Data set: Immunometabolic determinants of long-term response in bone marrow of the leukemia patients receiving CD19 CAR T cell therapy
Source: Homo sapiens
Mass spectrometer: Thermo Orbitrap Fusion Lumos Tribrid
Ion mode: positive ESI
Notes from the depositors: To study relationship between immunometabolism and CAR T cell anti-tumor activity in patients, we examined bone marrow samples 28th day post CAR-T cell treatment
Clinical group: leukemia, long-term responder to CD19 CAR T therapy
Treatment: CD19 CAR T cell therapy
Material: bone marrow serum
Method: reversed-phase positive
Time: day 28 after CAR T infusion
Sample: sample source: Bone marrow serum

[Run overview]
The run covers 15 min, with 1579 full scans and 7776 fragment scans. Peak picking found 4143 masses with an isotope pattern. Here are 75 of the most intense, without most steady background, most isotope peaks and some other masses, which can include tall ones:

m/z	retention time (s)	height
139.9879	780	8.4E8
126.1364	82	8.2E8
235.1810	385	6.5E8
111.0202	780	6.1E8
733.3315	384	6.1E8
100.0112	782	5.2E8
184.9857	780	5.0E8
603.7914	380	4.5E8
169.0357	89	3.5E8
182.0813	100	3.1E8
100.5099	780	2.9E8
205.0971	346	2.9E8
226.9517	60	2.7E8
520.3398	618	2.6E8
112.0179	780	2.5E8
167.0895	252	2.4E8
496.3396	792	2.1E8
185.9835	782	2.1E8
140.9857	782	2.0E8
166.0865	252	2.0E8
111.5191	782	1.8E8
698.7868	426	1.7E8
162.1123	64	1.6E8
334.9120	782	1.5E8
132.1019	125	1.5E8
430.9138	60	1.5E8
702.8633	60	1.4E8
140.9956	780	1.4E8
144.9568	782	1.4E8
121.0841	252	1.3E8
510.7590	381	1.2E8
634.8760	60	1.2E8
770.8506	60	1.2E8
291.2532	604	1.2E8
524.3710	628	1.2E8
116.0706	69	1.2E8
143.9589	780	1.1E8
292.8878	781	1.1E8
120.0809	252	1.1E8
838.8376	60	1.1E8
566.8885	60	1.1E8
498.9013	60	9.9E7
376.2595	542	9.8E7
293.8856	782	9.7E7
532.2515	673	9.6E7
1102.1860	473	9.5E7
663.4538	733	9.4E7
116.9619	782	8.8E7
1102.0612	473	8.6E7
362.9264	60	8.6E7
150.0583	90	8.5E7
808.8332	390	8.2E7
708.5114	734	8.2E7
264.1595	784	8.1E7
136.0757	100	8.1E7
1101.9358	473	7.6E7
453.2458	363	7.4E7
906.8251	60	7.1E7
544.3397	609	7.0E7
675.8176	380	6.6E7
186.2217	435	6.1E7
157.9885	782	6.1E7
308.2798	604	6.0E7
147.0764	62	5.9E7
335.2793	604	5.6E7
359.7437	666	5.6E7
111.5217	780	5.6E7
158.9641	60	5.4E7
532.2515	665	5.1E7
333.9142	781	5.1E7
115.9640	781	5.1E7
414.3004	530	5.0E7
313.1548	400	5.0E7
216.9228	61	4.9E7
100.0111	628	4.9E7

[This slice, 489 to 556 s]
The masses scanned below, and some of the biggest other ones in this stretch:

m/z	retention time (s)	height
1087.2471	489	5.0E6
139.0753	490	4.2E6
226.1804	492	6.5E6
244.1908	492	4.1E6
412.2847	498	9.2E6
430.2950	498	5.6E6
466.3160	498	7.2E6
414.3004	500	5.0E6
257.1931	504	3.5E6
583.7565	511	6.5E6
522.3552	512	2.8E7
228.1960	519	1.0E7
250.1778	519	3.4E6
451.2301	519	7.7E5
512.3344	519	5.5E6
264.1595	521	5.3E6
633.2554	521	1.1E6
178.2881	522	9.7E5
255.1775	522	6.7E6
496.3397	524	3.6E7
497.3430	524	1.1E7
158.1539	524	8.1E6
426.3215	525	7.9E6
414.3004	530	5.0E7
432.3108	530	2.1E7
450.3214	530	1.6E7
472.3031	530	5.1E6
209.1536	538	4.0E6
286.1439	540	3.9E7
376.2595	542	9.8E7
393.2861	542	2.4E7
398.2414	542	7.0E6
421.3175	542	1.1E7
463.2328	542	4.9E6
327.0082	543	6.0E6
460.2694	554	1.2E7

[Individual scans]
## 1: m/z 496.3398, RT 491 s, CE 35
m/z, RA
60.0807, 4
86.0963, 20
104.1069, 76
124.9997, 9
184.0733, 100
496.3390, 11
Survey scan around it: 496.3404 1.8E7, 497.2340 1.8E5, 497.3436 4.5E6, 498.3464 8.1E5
Lipid: LPC 16:0 (C24H50NO7P, [M+H]+).
Peak formulas, by exact mass: 60.0807 C3H10N+ | 86.0963 C5H12N+ | 104.1069 C5H14NO+ | 124.9997 C2H6O4P+ | 184.0733 C5H15NO4P+ | 496.3390 precursor

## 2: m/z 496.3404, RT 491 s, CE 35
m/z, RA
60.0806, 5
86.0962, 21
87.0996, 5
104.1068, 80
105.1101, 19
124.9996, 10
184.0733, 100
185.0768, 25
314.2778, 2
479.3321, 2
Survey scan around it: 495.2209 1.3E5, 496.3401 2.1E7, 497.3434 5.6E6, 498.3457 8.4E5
Level 3: LPC 16:0 | C24H50NO7P | [M+H]+.
Peak formulas, by exact mass: 60.0806 C3H10N+ | 86.0962 C5H12N+ | 104.1068 C5H14NO+ | 124.9996 C2H6O4P+ | 184.0733 C5H15NO4P+

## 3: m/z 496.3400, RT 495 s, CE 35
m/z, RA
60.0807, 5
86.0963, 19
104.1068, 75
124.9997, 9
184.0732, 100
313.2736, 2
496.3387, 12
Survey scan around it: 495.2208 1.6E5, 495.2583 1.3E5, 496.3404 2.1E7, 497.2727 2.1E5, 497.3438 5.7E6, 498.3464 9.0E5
Lipid: LPC 16:0 (C24H50NO7P, [M+H]+).
Peak formulas, by exact mass: 60.0807 C3H10N+ | 86.0963 C5H12N+ | 104.1068 C5H14NO+ | 124.9997 C2H6O4P+ | 184.0732 C5H15NO4P+ | 496.3387 precursor

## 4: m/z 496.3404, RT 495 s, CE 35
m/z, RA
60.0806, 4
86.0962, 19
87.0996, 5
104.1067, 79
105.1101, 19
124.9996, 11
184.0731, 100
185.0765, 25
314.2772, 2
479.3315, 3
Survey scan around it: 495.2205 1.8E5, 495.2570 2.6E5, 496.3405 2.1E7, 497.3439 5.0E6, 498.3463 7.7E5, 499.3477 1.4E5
Lipid: LPC 16:0 (C24H50NO7P, [M+H]+).
Peak formulas, by exact mass: 86.0962 C5H12N+ | 104.1067 C5H14NO+ | 124.9996 C2H6O4P+ | 184.0731 C5H15NO4P+

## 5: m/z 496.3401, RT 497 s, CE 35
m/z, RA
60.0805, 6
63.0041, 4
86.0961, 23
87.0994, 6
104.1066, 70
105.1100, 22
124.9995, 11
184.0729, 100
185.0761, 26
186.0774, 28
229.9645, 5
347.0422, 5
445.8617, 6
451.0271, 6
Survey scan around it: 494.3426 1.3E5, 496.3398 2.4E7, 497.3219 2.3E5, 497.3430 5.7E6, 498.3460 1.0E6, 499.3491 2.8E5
[M+H]+ of LPC 16:0, C24H50NO7P (rule-based lipid annotation).
Peak formulas, by exact mass: 60.0805 C3H10N+ | 86.0961 C5H12N+ | 104.1066 C5H14NO+ | 124.9995 C2H6O4P+ | 184.0729 C5H15NO4P+

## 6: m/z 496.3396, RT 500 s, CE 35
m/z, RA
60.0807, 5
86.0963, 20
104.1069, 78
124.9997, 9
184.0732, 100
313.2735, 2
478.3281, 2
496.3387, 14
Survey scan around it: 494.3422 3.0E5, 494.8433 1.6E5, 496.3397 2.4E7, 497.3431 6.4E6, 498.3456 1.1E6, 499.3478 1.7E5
LPC 16:0, C24H50NO7P, [M+H]+; lysophosphatidylcholine by its class-specific fragments.
Peak formulas, by exact mass: 60.0807 C3H10N+ | 86.0963 C5H12N+ | 104.1069 C5H14NO+ | 124.9997 C2H6O4P+ | 184.0732 C5H15NO4P+ | 496.3387 precursor

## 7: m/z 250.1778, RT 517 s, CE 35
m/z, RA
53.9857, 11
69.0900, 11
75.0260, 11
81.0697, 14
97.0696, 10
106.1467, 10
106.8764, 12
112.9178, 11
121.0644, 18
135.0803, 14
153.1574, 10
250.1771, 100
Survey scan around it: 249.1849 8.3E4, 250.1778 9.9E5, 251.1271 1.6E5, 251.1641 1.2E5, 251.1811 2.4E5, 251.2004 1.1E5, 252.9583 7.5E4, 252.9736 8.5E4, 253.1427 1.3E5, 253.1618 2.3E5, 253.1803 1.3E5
Composition C13H25NNaO2+; not identified further. This ion alone may not settle the call.

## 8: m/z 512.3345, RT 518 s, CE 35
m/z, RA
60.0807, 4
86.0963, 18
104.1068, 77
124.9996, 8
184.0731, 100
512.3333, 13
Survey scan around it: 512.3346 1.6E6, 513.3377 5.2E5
Tentatively the lipid LPC 16:0;O (C24H50NO8P, [M+H]+). (p = 0.99).
Peak formulas, by exact mass: 60.0807 C3H10N+ | 86.0963 C5H12N+ | 104.1068 C5H14NO+ | 124.9996 C2H6O4P+ | 184.0731 C5H15NO4P+ | 512.3333 precursor

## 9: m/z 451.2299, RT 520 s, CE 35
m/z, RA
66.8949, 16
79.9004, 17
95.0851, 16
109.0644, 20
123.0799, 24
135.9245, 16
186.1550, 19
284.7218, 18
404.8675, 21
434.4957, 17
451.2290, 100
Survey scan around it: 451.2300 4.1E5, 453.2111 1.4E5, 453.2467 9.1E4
Composition C22H36NaO8+; not identified further. This ion alone may not settle the call.

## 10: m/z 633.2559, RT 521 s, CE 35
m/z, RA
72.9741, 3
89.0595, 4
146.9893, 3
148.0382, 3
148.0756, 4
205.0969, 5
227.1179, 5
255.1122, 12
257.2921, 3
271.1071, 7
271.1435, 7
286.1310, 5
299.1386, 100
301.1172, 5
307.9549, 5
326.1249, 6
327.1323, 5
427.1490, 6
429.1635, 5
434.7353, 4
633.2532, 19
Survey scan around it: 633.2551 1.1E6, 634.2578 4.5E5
Ion formula probably C33H37N4O9+. (p = 0.66).
Peak formulas, by exact mass: 148.0756 C9H10NO+ | 205.0969 C11H13N2O2+ | 227.1179 C14H15N2O+ | 255.1122 C15H15N2O2+ | 271.1071 C15H15N2O3+ | 271.1435 C16H19N2O2+ | 299.1386 C17H19N2O3+ | 301.1172 C16H17N2O4+ | 327.1323 C18H19N2O4+ | 427.1490 C22H23N2O7+ | 429.1635 C22H25N2O7+ | 633.2532 precursor

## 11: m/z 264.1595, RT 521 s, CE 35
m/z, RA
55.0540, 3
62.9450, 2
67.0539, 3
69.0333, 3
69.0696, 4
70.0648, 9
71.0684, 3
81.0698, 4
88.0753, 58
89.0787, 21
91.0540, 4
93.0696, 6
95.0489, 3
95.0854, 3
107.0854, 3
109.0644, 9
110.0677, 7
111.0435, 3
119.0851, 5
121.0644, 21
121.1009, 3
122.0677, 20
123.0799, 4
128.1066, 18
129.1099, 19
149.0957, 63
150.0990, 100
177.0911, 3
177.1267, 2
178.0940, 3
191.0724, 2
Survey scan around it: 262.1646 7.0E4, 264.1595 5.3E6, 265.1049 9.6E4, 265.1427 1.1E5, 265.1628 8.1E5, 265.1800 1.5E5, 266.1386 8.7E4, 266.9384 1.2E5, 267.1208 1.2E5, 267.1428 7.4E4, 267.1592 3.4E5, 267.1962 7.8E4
Likely formula C15H21NO3 ([M+H]+, ion C15H22NO3+). Much of the strong signal is not assigned to this ion.

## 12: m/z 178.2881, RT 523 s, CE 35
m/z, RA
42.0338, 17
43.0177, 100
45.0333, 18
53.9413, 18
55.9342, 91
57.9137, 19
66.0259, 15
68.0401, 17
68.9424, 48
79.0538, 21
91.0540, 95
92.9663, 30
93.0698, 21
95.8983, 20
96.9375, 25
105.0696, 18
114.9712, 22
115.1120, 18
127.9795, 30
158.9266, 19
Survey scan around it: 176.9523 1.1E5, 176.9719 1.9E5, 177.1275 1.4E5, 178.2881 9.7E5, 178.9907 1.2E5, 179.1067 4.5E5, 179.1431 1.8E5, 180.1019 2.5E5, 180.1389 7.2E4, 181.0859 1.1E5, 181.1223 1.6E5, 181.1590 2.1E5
No annotation.

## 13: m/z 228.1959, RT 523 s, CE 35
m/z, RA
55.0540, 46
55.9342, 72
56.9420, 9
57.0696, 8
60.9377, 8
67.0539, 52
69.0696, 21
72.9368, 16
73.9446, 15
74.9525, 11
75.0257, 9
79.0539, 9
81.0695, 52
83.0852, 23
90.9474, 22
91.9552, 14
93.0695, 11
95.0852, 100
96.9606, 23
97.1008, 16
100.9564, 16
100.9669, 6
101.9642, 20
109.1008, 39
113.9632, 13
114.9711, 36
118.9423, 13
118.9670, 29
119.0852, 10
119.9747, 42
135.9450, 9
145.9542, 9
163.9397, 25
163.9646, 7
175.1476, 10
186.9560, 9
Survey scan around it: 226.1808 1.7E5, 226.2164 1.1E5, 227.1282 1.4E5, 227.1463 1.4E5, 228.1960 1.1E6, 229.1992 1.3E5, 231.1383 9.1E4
Ion formula probably C13H26NO2+. (p = 0.70).
Peak formulas, by exact mass: 55.0540 C4H7+ (C9H19NO2 lost) | 57.0696 C4H9+ (C9H17NO2 lost) | 67.0539 C5H7+ (C8H19NO2 lost) | 69.0696 C5H9+ (C8H17NO2 lost) | 79.0539 C6H7+ | 81.0695 C6H9+ (C7H17NO2 lost) | 83.0852 C6H11+ (C7H15NO2 lost) | 93.0695 C7H9+ | 95.0852 C7H11+ (C6H15NO2 lost) | 97.1008 C7H13+ (C6H13NO2 lost) | 109.1008 C8H13+ (C5H13NO2 lost) | 119.0852 C9H11+ | 175.1476 C13H19+ (2 H2O + NH3 lost)

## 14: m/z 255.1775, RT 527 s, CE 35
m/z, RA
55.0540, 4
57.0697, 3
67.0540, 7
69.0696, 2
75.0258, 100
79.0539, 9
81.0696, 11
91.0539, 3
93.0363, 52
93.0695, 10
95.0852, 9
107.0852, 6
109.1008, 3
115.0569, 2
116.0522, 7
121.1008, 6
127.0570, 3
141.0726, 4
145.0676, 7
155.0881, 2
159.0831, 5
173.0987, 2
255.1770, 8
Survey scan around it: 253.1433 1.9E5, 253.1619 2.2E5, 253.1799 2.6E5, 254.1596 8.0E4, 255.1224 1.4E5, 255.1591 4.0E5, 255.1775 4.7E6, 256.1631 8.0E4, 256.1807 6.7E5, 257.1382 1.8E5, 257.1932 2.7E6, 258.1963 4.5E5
Ranked ion formulas (unconfirmed): C15H27OS+ 0.57. Under C15H27OS+: assigned product ions: 159.0831 C8H15OS+, 145.0676 C7H13OS+, 121.1008 C9H13+, 107.0852 C8H11+, 95.0852 C7H11+, 93.0695 C7H9+, 93.0363 C3H9OS+, 81.0696 C6H9+, 79.0539 C6H7+, 75.0258 C3H7S+, 67.0540 C5H7+.

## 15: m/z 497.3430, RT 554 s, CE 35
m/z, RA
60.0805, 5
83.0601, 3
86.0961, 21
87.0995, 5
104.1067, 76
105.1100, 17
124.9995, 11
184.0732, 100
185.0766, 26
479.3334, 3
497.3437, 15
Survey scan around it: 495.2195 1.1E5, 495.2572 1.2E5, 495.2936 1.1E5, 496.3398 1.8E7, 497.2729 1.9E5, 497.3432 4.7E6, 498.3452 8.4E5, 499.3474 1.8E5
Composition C24H51NO7P+; not identified further. (p = 0.98) Likely class: Glycerophospholipids. What was isolated is the M+1 isotope of that ion.

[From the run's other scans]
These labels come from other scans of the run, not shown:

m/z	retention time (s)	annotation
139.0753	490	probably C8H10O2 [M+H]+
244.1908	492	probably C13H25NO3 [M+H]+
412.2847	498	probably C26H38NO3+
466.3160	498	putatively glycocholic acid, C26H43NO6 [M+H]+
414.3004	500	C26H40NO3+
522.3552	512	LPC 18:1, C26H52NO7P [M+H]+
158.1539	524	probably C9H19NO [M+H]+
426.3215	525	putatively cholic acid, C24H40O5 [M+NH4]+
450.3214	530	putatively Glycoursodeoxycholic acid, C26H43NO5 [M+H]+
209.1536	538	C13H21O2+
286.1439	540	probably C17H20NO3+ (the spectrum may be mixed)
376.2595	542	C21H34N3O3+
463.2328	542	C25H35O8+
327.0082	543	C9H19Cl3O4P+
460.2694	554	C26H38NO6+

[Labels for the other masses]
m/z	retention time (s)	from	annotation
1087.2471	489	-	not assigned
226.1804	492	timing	probably [M+H-H2O]+ of the molecule that gives 244.1908 (C13H25NO3)
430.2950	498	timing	probably [M+H-2H2O]+ of the molecule that gives 466.3160 (putatively glycocholic acid)
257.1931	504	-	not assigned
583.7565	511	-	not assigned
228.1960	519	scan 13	tentatively C13H26NO2+
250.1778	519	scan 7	probably C13H25NNaO2+
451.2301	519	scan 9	probably C22H36NaO8+
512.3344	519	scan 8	tentatively LPC 16:0;O, C24H50NO8P [M+H]+
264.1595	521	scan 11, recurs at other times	probably C15H21NO3 [M+H]+ (the spectrum may be mixed) (perhaps background, or a peak's tail)
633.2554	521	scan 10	tentatively C33H37N4O9+
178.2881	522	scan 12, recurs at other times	not assigned (perhaps background, or a peak's tail)
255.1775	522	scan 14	not assigned
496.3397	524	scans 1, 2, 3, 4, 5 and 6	LPC 16:0, C24H50NO7P [M+H]+
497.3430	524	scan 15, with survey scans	probably an isotope peak of 496.3397
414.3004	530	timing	probably [M+H-2H2O]+ of the molecule that gives 450.3214 (putatively Glycoursodeoxycholic acid)
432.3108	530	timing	probably [M+H-H2O]+ of the molecule that gives 450.3214 (putatively Glycoursodeoxycholic acid)
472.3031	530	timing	probably [M+Na]+ of the molecule that gives 450.3214 (putatively Glycoursodeoxycholic acid)
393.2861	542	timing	probably [M+NH4]+ of the molecule that gives 376.2595 (C21H33N3O3)
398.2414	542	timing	probably [M+Na]+ of the molecule that gives 376.2595 (C21H33N3O3)
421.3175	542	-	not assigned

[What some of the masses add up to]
- At 492 s, 2 masses probably come from one molecule, C13H25NO3: 244.1908 [M+H]+ and 226.1804 [M+H-H2O]+.
- At 498 s, 2 masses probably come from one molecule, putatively glycocholic acid (C26H43NO6): 466.3160 [M+H]+ and 430.2950 [M+H-2H2O]+.
- At 530 s, 4 masses probably come from one molecule, putatively Glycoursodeoxycholic acid (C26H43NO5): 450.3214 [M+H]+, 472.3031 [M+Na]+, 432.3108 [M+H-H2O]+ and 414.3004 [M+H-2H2O]+.
- At 542 s, 3 masses probably come from one molecule, C21H33N3O3: 376.2595 [M+H]+, 398.2414 [M+Na]+ and 393.2861 [M+NH4]+.